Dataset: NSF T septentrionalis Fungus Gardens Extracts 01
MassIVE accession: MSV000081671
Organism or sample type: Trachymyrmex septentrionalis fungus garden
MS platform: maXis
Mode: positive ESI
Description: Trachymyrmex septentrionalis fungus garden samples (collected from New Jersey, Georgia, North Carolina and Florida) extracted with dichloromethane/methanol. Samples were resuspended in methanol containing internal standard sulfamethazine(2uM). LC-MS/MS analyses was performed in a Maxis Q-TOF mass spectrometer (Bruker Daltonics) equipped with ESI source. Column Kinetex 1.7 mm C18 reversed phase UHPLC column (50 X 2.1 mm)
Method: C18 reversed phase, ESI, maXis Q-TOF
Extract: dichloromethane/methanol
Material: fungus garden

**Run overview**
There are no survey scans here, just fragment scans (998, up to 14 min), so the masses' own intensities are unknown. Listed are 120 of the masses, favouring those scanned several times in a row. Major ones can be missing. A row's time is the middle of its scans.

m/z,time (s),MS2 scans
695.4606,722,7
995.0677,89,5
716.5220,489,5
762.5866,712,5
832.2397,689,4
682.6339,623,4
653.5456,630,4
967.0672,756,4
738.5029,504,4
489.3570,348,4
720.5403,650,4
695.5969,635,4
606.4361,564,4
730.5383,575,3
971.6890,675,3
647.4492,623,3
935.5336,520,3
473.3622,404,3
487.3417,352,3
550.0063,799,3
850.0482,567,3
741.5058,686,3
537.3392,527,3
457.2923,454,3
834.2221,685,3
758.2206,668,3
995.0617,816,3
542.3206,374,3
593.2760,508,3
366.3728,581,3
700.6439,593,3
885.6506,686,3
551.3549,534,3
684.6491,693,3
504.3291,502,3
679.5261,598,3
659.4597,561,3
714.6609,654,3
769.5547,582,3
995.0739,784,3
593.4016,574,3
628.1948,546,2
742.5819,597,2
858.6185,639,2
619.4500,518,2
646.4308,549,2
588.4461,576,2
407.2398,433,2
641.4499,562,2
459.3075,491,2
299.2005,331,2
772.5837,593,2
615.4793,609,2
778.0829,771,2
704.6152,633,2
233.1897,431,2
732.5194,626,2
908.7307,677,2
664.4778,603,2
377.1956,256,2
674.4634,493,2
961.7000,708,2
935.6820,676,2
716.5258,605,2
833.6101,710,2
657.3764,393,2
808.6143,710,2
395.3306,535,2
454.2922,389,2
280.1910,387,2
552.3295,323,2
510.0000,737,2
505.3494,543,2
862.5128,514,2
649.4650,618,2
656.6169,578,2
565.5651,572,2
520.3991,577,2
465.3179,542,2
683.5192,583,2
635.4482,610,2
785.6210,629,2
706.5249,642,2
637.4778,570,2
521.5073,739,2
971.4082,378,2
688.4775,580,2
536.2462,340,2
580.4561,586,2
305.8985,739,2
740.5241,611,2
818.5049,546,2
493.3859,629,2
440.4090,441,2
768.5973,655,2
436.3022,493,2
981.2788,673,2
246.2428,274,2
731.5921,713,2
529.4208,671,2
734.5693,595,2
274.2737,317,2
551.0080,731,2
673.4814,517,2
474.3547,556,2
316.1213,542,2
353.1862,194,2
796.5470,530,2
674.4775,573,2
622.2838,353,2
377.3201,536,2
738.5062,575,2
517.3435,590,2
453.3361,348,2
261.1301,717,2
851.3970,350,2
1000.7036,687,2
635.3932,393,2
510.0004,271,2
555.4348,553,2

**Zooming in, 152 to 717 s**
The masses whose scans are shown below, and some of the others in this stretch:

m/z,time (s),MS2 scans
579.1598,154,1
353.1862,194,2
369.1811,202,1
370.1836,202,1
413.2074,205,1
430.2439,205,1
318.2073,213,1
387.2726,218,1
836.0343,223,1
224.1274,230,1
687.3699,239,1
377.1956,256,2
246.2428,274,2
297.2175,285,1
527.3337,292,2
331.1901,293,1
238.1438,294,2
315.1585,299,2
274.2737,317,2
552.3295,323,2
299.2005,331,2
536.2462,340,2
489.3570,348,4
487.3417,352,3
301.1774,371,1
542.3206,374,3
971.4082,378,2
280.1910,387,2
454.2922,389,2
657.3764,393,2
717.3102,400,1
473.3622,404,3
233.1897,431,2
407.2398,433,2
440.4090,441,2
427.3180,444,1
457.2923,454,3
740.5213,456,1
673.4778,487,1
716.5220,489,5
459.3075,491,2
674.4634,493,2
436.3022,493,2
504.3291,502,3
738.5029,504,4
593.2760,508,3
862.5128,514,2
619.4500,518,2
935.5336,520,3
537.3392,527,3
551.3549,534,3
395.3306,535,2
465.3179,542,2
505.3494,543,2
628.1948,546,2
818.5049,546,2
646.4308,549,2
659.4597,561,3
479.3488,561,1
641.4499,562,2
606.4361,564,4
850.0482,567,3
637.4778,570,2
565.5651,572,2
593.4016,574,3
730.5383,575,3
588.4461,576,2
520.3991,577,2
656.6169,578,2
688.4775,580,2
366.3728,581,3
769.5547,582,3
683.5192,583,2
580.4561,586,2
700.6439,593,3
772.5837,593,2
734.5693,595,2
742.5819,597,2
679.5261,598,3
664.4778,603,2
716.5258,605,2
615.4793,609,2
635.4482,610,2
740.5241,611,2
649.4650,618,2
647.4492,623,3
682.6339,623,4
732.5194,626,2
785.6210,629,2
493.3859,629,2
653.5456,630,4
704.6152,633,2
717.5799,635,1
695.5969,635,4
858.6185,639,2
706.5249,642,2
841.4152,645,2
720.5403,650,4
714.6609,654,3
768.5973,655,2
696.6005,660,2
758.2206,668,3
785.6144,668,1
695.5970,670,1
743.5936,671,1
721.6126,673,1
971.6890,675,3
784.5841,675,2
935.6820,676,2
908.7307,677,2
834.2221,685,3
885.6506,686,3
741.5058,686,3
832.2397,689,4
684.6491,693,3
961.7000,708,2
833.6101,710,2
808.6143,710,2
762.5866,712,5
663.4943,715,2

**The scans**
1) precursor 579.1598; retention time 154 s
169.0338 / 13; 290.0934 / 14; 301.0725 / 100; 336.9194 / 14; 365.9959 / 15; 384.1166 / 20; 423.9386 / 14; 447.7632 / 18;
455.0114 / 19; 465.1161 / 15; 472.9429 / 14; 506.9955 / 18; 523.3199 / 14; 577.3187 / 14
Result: Ranked ion formulas (unconfirmed): C29H27N2O11+ 0.12. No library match.

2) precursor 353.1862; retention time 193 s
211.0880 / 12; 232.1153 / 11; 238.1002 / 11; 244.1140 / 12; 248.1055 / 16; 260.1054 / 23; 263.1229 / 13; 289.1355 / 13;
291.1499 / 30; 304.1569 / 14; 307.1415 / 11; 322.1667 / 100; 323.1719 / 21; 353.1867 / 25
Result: Composition C21H25N2O3+; not identified further. This scan alone may not settle the call.

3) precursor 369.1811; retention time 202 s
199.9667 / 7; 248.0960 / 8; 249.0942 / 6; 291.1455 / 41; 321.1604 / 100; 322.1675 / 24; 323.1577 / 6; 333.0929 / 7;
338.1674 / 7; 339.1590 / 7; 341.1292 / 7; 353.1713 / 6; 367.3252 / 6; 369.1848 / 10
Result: Likely formula C21H24N2O4 ([M+H]+, ion C21H25N2O4+). Estimated probability 0.73.
Peak assignments: 291.1455: C16H21NO4+•; 321.1604: C20H21N2O2+ loss of CH4O2; 322.1675: C20H22N2O2+•; 369.1848: C21H25N2O4+ (precursor)

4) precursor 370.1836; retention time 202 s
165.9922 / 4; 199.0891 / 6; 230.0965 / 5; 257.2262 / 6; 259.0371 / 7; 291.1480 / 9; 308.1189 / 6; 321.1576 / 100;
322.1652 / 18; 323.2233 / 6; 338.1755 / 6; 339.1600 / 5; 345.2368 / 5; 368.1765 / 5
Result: Ion formula probably C21H25N2O4+. The selected precursor is its M+1 isotope peak.

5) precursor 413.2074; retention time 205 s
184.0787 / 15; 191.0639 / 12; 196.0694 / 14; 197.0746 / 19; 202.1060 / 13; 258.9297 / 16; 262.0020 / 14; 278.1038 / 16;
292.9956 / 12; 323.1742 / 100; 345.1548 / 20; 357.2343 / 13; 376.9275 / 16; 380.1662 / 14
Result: Ion formula probably C23H29N2O5+. Much of the strong signal is not assigned to this ion.

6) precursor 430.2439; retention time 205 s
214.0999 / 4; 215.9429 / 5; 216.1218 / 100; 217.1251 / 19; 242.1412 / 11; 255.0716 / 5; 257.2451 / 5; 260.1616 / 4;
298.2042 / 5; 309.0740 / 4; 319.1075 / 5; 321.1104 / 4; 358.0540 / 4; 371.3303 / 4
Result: Tentatively COC(=O)CCC(=O)OCCN1C(C)(C)CC(OC(=O)CCC(=O)OC)CC1(C)C (C21H35NO8, [M+H]+). Estimated probability 0.63. Class: Carboxylic acids and derivatives. This scan alone may not settle the call.
Peak assignments: 216.1218: C10H18NO4+
Ranked candidates for C21H35NO8 [M+H]+: 0.63 COC(=O)CCC(=O)OCCN1C(C)(C)CC(OC(=O)CCC(=O)OC)CC1(C)C; 0.37 something else

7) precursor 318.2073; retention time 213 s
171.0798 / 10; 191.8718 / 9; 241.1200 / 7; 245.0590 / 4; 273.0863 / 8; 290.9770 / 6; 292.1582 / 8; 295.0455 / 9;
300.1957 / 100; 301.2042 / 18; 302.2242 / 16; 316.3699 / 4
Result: Composition C19H28NO3+; not identified further. This scan alone may not settle the call. Estimated probability 0.95.
Peak assignments: 171.0798: C12H11O+ loss of C7H17NO2; 300.1957: C19H26NO2+ loss of H2O; 301.2042: C19H27NO2+•

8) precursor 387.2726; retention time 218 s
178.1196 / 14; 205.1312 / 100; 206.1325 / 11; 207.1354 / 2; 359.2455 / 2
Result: Ion formula probably C20H36N4NaO2+. This scan alone may not settle the call. Estimated probability 0.76.
Peak assignments: 178.1196: C9H17NNaO+; 205.1312: C10H18N2NaO+ loss of C10H18N2O

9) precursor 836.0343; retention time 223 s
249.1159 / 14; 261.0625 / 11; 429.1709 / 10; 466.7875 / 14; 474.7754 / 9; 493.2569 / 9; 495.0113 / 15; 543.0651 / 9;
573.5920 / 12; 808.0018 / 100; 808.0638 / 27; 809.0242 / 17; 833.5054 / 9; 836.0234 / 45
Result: Mass differences fit HCN to 809.0242, C2H4 to 808.0018. Formula: undetermined. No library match.

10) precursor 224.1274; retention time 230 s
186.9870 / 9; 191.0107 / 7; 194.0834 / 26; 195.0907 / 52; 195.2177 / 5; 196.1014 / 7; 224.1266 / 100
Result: Composition C12H18NO3+; not identified further. This scan alone may not settle the call.

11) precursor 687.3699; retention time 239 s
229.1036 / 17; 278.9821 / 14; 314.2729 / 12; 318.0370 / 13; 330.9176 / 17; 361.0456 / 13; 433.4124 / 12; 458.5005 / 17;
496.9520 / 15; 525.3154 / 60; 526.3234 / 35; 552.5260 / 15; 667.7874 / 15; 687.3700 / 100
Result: Ion formula probably C36H56NaO11+.

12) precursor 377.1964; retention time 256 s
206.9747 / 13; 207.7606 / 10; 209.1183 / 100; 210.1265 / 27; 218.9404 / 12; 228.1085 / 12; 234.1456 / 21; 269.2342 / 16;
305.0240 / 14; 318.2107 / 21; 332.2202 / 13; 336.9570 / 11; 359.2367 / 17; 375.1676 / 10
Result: Ion formula probably C21H29O6+. This scan alone may not settle the call.

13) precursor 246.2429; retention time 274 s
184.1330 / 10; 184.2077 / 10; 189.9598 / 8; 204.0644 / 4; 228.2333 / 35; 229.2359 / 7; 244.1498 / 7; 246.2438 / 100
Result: Ion formula probably C14H32NO2+.

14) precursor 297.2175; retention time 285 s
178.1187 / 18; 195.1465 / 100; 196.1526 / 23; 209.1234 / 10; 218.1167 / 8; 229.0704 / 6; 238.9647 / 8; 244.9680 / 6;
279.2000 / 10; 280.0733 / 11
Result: Ion formula probably C16H29N2O3+. This scan alone may not settle the call. Much of the strong signal is not assigned to this ion.

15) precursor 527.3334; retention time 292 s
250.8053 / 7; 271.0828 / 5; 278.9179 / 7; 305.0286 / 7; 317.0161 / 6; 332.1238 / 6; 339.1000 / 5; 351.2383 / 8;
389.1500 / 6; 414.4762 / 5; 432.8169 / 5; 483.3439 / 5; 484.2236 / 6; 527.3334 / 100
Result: Ion formula probably C30H48NaO6+.

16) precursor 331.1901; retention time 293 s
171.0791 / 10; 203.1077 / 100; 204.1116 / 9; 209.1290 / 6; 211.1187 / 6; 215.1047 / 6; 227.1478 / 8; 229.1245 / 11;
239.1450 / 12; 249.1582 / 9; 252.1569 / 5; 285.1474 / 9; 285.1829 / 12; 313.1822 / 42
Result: Likely formula C20H26O4 ([M+H]+, ion C20H27O4+).

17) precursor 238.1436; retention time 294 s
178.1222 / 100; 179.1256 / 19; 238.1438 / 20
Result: Likely formula C13H19NO3 ([M+H]+, ion C13H20NO3+). This scan alone may not settle the call. Estimated probability 0.83.
Peak assignments: 178.1222: C11H16NO+ loss of C2H4O2; 238.1438: C13H20NO3+ (precursor)

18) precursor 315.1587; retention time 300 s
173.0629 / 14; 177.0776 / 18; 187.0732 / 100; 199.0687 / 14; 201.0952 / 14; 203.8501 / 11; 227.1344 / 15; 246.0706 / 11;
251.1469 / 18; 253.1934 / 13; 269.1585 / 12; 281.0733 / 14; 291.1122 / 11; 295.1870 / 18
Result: Composition C19H23O4+; not identified further. This scan alone may not settle the call. Much of the strong signal is not assigned to this ion.

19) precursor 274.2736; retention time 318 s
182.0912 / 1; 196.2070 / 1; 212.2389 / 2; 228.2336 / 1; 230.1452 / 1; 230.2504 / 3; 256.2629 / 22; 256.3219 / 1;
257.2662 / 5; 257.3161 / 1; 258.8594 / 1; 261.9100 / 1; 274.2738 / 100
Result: Likely formula C16H35NO2 ([M+H]+, ion C16H36NO2+). This scan alone may not settle the call. Estimated probability 0.83.
Peak assignments: 256.2629: C16H34NO+ loss of H2O; 274.2738: C16H36NO2+ (precursor)
Ranked candidates for C16H35NO2 [M+H]+: 0.16 Lauryldiethanolamine, CCCCCCCCCCCCN(CCO)CCO; 0.84 something else

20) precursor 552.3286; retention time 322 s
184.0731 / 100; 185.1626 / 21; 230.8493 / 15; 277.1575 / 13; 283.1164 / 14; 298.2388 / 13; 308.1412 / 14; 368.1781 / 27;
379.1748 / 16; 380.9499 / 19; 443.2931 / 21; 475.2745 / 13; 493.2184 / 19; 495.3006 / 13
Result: Ion formula probably C26H51NO9P+. This scan alone may not settle the call. Much of the strong signal is not assigned to this ion.

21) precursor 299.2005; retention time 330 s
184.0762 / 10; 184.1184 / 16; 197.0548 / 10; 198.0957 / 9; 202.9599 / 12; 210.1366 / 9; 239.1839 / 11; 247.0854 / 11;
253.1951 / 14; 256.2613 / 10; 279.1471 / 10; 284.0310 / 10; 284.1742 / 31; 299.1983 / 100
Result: Mass differences fit CH2O2 to 253.1951. Formula: undetermined. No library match.

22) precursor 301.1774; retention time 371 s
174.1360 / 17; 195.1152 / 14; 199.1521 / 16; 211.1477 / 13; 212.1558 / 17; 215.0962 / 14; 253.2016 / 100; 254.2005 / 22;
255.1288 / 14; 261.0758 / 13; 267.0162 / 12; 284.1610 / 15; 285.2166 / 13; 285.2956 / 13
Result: Ion formula probably C17H26NaO3+. Another ion of the same compound would help confirm this. Much of the strong signal is not assigned to this ion.

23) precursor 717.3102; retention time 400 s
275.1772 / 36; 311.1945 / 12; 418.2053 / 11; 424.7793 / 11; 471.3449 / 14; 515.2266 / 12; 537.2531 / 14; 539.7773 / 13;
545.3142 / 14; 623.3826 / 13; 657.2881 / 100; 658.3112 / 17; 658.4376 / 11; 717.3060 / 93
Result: Ion formula probably C35H50NaO14+. This scan alone may not settle the call. Estimated probability 0.79.
Peak assignments: 657.2881: C33H46NaO12+ loss of C2H4O2; 717.3060: C35H50NaO14+ (precursor)

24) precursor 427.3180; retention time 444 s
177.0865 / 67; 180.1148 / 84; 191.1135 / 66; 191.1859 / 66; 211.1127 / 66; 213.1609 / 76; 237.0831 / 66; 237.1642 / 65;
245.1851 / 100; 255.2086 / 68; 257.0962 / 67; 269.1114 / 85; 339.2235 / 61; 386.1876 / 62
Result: Ion formula probably C28H43O3+. This scan alone may not settle the call. Much of the strong signal is not assigned to this ion.

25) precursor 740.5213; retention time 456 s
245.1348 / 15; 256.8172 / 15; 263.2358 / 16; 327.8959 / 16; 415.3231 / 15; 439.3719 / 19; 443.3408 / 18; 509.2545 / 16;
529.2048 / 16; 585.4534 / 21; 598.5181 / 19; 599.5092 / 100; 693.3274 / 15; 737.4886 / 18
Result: Composition C41H75NO8P+; not identified further.

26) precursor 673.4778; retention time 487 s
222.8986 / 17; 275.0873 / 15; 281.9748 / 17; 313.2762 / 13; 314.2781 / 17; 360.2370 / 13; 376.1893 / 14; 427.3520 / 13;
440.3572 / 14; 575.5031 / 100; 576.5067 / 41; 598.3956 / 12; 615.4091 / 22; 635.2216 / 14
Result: Ion formula probably C37H70O8P+. This scan alone may not settle the call.

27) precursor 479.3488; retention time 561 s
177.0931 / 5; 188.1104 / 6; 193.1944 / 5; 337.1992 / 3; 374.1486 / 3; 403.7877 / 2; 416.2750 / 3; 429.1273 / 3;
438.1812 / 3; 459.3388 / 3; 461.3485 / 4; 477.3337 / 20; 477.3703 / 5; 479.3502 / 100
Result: Ion formula probably C30H48NaO3+. Another ion of the same compound would help confirm this.

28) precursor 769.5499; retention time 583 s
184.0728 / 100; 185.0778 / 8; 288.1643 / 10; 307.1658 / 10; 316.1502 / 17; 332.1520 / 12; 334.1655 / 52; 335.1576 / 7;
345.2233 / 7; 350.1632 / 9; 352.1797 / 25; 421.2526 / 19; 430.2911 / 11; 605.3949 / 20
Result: A weak lead: PC 34:5, C42H74NO8P, [M+NH4]+. Estimated probability 0.57.
Peak assignments: 184.0728: C5H15NO4P+; 316.1502: C11H27NO7P+; 334.1655: C18H24NO5+; 335.1576: C10H28N2O8P+; 352.1797: C19H29O4P+•; 430.2911: C19H45NO7P+; 605.3949: C30H58N2O8P+ loss of C12H20

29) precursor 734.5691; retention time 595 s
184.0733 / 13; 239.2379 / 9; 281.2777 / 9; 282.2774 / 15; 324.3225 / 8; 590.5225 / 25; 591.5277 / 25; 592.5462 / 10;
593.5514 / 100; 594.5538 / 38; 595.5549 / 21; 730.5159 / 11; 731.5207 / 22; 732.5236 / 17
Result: Composition C40H81NO8P+; not identified further.

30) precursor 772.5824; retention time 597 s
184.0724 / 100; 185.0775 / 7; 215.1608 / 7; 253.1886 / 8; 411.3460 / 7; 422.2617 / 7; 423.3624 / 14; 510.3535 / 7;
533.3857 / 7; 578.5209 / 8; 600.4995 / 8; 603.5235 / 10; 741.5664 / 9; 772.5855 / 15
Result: Ion formula probably C43H83NO8P+. Estimated probability 0.84. Class: Glycerophospholipids.
Peak assignments: 184.0724: C5H15NO4P+; 411.3460: C25H47O4+; 423.3624: C30H47O+; 510.3535: C25H53NO7P+; 772.5855: C43H83NO8P+ (precursor)

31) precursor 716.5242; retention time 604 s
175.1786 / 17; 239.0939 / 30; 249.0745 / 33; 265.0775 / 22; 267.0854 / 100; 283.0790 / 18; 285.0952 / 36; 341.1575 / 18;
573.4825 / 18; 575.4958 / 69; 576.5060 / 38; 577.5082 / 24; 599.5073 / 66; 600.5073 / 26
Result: Composition C39H75NO8P+; not identified further. This scan alone may not settle the call.

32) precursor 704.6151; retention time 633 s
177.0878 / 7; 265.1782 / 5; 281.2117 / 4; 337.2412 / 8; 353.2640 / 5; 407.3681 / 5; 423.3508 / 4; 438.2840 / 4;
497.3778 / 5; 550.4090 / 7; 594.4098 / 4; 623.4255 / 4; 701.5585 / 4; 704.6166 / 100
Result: Composition C42H83NNaO5+; not identified further. Another ion of the same compound would help confirm this.

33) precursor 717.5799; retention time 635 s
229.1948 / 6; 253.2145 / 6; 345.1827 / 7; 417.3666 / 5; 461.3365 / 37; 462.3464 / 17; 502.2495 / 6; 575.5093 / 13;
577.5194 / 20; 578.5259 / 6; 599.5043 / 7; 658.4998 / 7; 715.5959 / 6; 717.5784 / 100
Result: Likely formula C46H78O4 ([M+Na]+, ion C46H78NaO4+). Another ion of the same compound would help confirm this. Estimated probability 0.72.
Peak assignments: 229.1948: C17H25+; 253.2145: C14H30NaO2+; 461.3365: C30H46NaO2+; 462.3464: C30H47NaO2+•; 577.5194: C37H69O4+ loss of C9H9Na; 599.5043: C39H67O4+ loss of C7H11Na; 717.5784: C46H78NaO4+ (precursor)

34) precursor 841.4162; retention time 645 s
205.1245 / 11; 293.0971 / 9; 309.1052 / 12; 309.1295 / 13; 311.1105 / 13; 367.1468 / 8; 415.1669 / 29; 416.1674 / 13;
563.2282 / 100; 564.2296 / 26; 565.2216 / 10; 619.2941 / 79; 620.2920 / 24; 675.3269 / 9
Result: Ion formula probably C49H61O12+. This scan alone may not settle the call.

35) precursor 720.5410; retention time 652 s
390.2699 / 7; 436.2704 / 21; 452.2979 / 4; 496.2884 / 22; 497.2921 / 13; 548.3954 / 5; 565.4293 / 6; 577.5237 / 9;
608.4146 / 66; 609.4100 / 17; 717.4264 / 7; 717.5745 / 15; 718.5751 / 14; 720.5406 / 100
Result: Ion formula probably C42H74NO8+. Estimated probability 0.57.
Peak assignments: 436.2704: C24H38NO6+; 496.2884: C26H42NO8+; 548.3954: C32H54NO6+ loss of C10H20O2; 577.5237: C40H67NO+•; 608.4146: C34H58NO8+ loss of C8H16; 720.5406: C42H74NO8+ (precursor)

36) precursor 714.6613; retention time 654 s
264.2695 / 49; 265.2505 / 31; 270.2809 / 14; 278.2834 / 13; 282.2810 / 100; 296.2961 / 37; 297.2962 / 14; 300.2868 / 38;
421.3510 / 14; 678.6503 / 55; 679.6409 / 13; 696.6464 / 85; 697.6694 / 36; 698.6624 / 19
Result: Composition C43H88NO6+; not identified further. This scan alone may not settle the call.

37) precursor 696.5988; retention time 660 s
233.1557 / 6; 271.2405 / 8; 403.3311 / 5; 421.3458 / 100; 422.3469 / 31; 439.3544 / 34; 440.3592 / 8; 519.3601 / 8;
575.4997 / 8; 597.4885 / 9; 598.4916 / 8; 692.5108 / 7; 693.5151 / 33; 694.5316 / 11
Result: Ion formula probably C46H79O4+. The selected precursor is its M+1 isotope peak.

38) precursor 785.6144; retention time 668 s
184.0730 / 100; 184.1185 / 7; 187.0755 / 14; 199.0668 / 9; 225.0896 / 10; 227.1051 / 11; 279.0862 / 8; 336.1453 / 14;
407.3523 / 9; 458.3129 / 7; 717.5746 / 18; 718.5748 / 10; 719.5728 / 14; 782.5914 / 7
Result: Likely the lipid PC O-36:4 (C44H82NO7P, [M+NH4]+). Estimated probability 0.74.
Peak assignments: 184.0730: C5H15NO4P+; 187.0755: C12H11O2+; 227.1051: C8H20O5P+; 407.3523: C26H47O3+; 718.5748: C40H81NO7P+ loss of C4H5N

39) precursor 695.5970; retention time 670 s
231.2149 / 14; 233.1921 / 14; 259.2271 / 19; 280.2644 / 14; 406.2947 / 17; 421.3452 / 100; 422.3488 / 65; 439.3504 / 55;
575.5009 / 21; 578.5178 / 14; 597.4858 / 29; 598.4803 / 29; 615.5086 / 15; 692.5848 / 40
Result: Composition C46H79O4+; not identified further. Much of the strong signal is not assigned to this ion.

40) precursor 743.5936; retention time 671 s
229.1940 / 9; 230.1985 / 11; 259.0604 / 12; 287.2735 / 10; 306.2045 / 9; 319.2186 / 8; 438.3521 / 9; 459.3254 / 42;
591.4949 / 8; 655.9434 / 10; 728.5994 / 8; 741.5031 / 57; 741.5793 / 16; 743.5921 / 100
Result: Ion formula probably C48H80NaO4+. Another ion of the same compound would help confirm this.

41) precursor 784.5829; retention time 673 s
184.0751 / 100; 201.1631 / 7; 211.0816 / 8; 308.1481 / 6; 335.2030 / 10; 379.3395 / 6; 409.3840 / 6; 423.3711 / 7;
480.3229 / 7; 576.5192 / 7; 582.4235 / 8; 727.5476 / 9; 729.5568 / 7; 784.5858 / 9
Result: Likely formula C44H82NO8P ([M+H]+, ion C44H83NO8P+). Estimated probability 0.81. Class: Glycerophospholipids.
Peak assignments: 184.0751: C12H10NO+; 201.1631: C15H21+; 308.1481: C16H22NO5+; 409.3840: C30H49+; 480.3229: C27H47NO4P+; 784.5858: C44H83NO8P+ (precursor)

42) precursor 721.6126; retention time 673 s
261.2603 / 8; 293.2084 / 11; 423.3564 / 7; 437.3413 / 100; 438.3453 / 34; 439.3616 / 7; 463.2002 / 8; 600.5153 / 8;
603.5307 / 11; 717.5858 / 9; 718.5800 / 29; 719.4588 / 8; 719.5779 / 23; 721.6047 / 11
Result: Composition C48H81O4+; not identified further.

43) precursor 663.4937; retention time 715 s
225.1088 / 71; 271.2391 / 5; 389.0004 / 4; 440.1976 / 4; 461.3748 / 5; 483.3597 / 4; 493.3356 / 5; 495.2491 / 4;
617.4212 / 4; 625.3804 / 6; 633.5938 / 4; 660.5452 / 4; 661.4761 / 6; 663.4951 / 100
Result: Ranked ion formulas (unconfirmed): C38H67N2O7+ 0.15. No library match.

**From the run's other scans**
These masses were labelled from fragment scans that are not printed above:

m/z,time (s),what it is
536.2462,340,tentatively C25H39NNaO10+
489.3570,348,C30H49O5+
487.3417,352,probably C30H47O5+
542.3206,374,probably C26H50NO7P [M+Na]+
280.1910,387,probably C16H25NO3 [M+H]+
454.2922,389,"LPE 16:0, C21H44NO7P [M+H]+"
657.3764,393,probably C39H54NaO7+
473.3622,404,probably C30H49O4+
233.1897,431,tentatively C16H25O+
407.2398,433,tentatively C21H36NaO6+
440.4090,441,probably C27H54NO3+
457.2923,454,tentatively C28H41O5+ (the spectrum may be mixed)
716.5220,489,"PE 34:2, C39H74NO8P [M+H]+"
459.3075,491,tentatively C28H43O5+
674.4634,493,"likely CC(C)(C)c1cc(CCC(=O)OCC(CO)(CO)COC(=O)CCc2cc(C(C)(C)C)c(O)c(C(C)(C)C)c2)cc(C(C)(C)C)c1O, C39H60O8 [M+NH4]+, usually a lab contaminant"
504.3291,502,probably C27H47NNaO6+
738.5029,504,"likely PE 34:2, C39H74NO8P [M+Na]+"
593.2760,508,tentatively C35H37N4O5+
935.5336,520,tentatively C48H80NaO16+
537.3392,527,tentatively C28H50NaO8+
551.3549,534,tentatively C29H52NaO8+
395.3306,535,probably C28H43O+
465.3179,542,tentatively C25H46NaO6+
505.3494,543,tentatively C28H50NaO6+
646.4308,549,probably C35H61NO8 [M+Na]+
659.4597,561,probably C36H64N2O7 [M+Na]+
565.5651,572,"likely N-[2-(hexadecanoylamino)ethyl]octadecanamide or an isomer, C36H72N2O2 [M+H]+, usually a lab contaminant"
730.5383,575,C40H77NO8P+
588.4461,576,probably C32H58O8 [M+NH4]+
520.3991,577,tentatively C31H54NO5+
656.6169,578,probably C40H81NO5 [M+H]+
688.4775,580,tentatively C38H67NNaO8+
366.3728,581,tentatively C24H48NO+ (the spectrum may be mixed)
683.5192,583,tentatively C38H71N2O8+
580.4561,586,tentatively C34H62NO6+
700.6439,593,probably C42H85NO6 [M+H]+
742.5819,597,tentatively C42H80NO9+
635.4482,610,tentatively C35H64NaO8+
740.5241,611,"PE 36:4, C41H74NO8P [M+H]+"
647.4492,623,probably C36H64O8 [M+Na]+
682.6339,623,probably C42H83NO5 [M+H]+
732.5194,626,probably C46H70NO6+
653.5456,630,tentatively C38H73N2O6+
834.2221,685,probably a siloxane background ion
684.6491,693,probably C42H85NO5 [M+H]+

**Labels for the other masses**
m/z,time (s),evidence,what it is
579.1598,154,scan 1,unknown
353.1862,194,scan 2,probably C21H25N2O3+
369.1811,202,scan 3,probably C21H24N2O4 [M+H]+
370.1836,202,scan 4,perhaps an isotope peak of C21H25N2O4+
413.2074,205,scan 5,tentatively C23H29N2O5+ (the spectrum may be mixed)
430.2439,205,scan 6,"tentatively COC(=O)CCC(=O)OCCN1C(C)(C)CC(OC(=O)CCC(=O)OC)CC1(C)C, C21H35NO8 [M+H]+, usually a lab contaminant"
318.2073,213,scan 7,probably C19H28NO3+
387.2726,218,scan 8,tentatively C20H36N4NaO2+
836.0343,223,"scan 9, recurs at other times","unknown (perhaps background, or a peak's tail)"
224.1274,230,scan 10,probably C12H18NO3+
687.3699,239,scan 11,tentatively C36H56NaO11+
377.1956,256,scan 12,tentatively C21H29O6+
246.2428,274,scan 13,tentatively C14H32NO2+
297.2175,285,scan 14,tentatively C16H29N2O3+ (the spectrum may be mixed)
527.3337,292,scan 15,tentatively C30H48NaO6+
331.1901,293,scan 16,probably C20H26O4 [M+H]+
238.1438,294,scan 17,probably C13H19NO3 [M+H]+
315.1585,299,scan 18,probably C19H23O4+ (the spectrum may be mixed)
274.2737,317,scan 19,probably C16H35NO2 [M+H]+
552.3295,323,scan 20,tentatively C26H51NO9P+ (the spectrum may be mixed)
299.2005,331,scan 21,unknown
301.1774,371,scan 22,tentatively C17H26NaO3+ (the spectrum may be mixed)
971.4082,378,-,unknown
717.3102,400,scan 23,tentatively C35H50NaO14+
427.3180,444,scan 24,tentatively C28H43O3+ (the spectrum may be mixed)
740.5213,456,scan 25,probably C41H75NO8P+
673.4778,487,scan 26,tentatively C37H70O8P+
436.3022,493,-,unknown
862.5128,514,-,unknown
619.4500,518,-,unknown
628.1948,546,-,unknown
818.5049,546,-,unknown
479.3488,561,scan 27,tentatively C30H48NaO3+
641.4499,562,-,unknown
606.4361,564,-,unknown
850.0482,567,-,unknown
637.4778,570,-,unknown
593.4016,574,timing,probably [M+Na]+ of the molecule that gives 588.4461 (C32H58O8)
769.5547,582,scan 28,"tentatively PC 34:5, C42H74NO8P [M+NH4]+"
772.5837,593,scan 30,tentatively C43H83NO8P+
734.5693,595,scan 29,probably C40H81NO8P+
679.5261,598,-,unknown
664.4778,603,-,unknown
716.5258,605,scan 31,probably C39H75NO8P+
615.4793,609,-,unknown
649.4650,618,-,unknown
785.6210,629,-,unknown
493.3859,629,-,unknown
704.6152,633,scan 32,probably C42H83NNaO5+
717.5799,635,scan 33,probably C46H78O4 [M+Na]+
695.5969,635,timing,probably [M+H]+ of the molecule that gives 717.5799 (C46H78O4)
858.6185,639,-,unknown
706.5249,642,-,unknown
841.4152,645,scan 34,tentatively C49H61O12+
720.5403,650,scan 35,tentatively C42H74NO8+
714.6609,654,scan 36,probably C43H88NO6+
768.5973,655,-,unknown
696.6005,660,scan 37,perhaps an isotope peak of C46H79O4+
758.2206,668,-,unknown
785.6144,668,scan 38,"likely PC O-36:4, C44H82NO7P [M+NH4]+"
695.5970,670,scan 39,probably C46H79O4+ (the spectrum may be mixed)
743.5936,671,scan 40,tentatively C48H80NaO4+
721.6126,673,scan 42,probably C48H81O4+
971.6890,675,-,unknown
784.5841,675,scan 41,probably C44H82NO8P [M+H]+
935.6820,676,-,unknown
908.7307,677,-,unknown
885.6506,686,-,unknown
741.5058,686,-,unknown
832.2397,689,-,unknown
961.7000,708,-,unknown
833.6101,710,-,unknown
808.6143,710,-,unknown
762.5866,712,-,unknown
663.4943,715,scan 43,unknown

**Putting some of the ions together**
- At 576 s, 2 masses probably come from one molecule, C32H58O8: 588.4461 [M+NH4]+ and 593.4016 [M+Na]+.
- At 635 s, 2 masses probably come from one molecule, C46H78O4: 717.5799 [M+Na]+ and 695.5969 [M+H]+.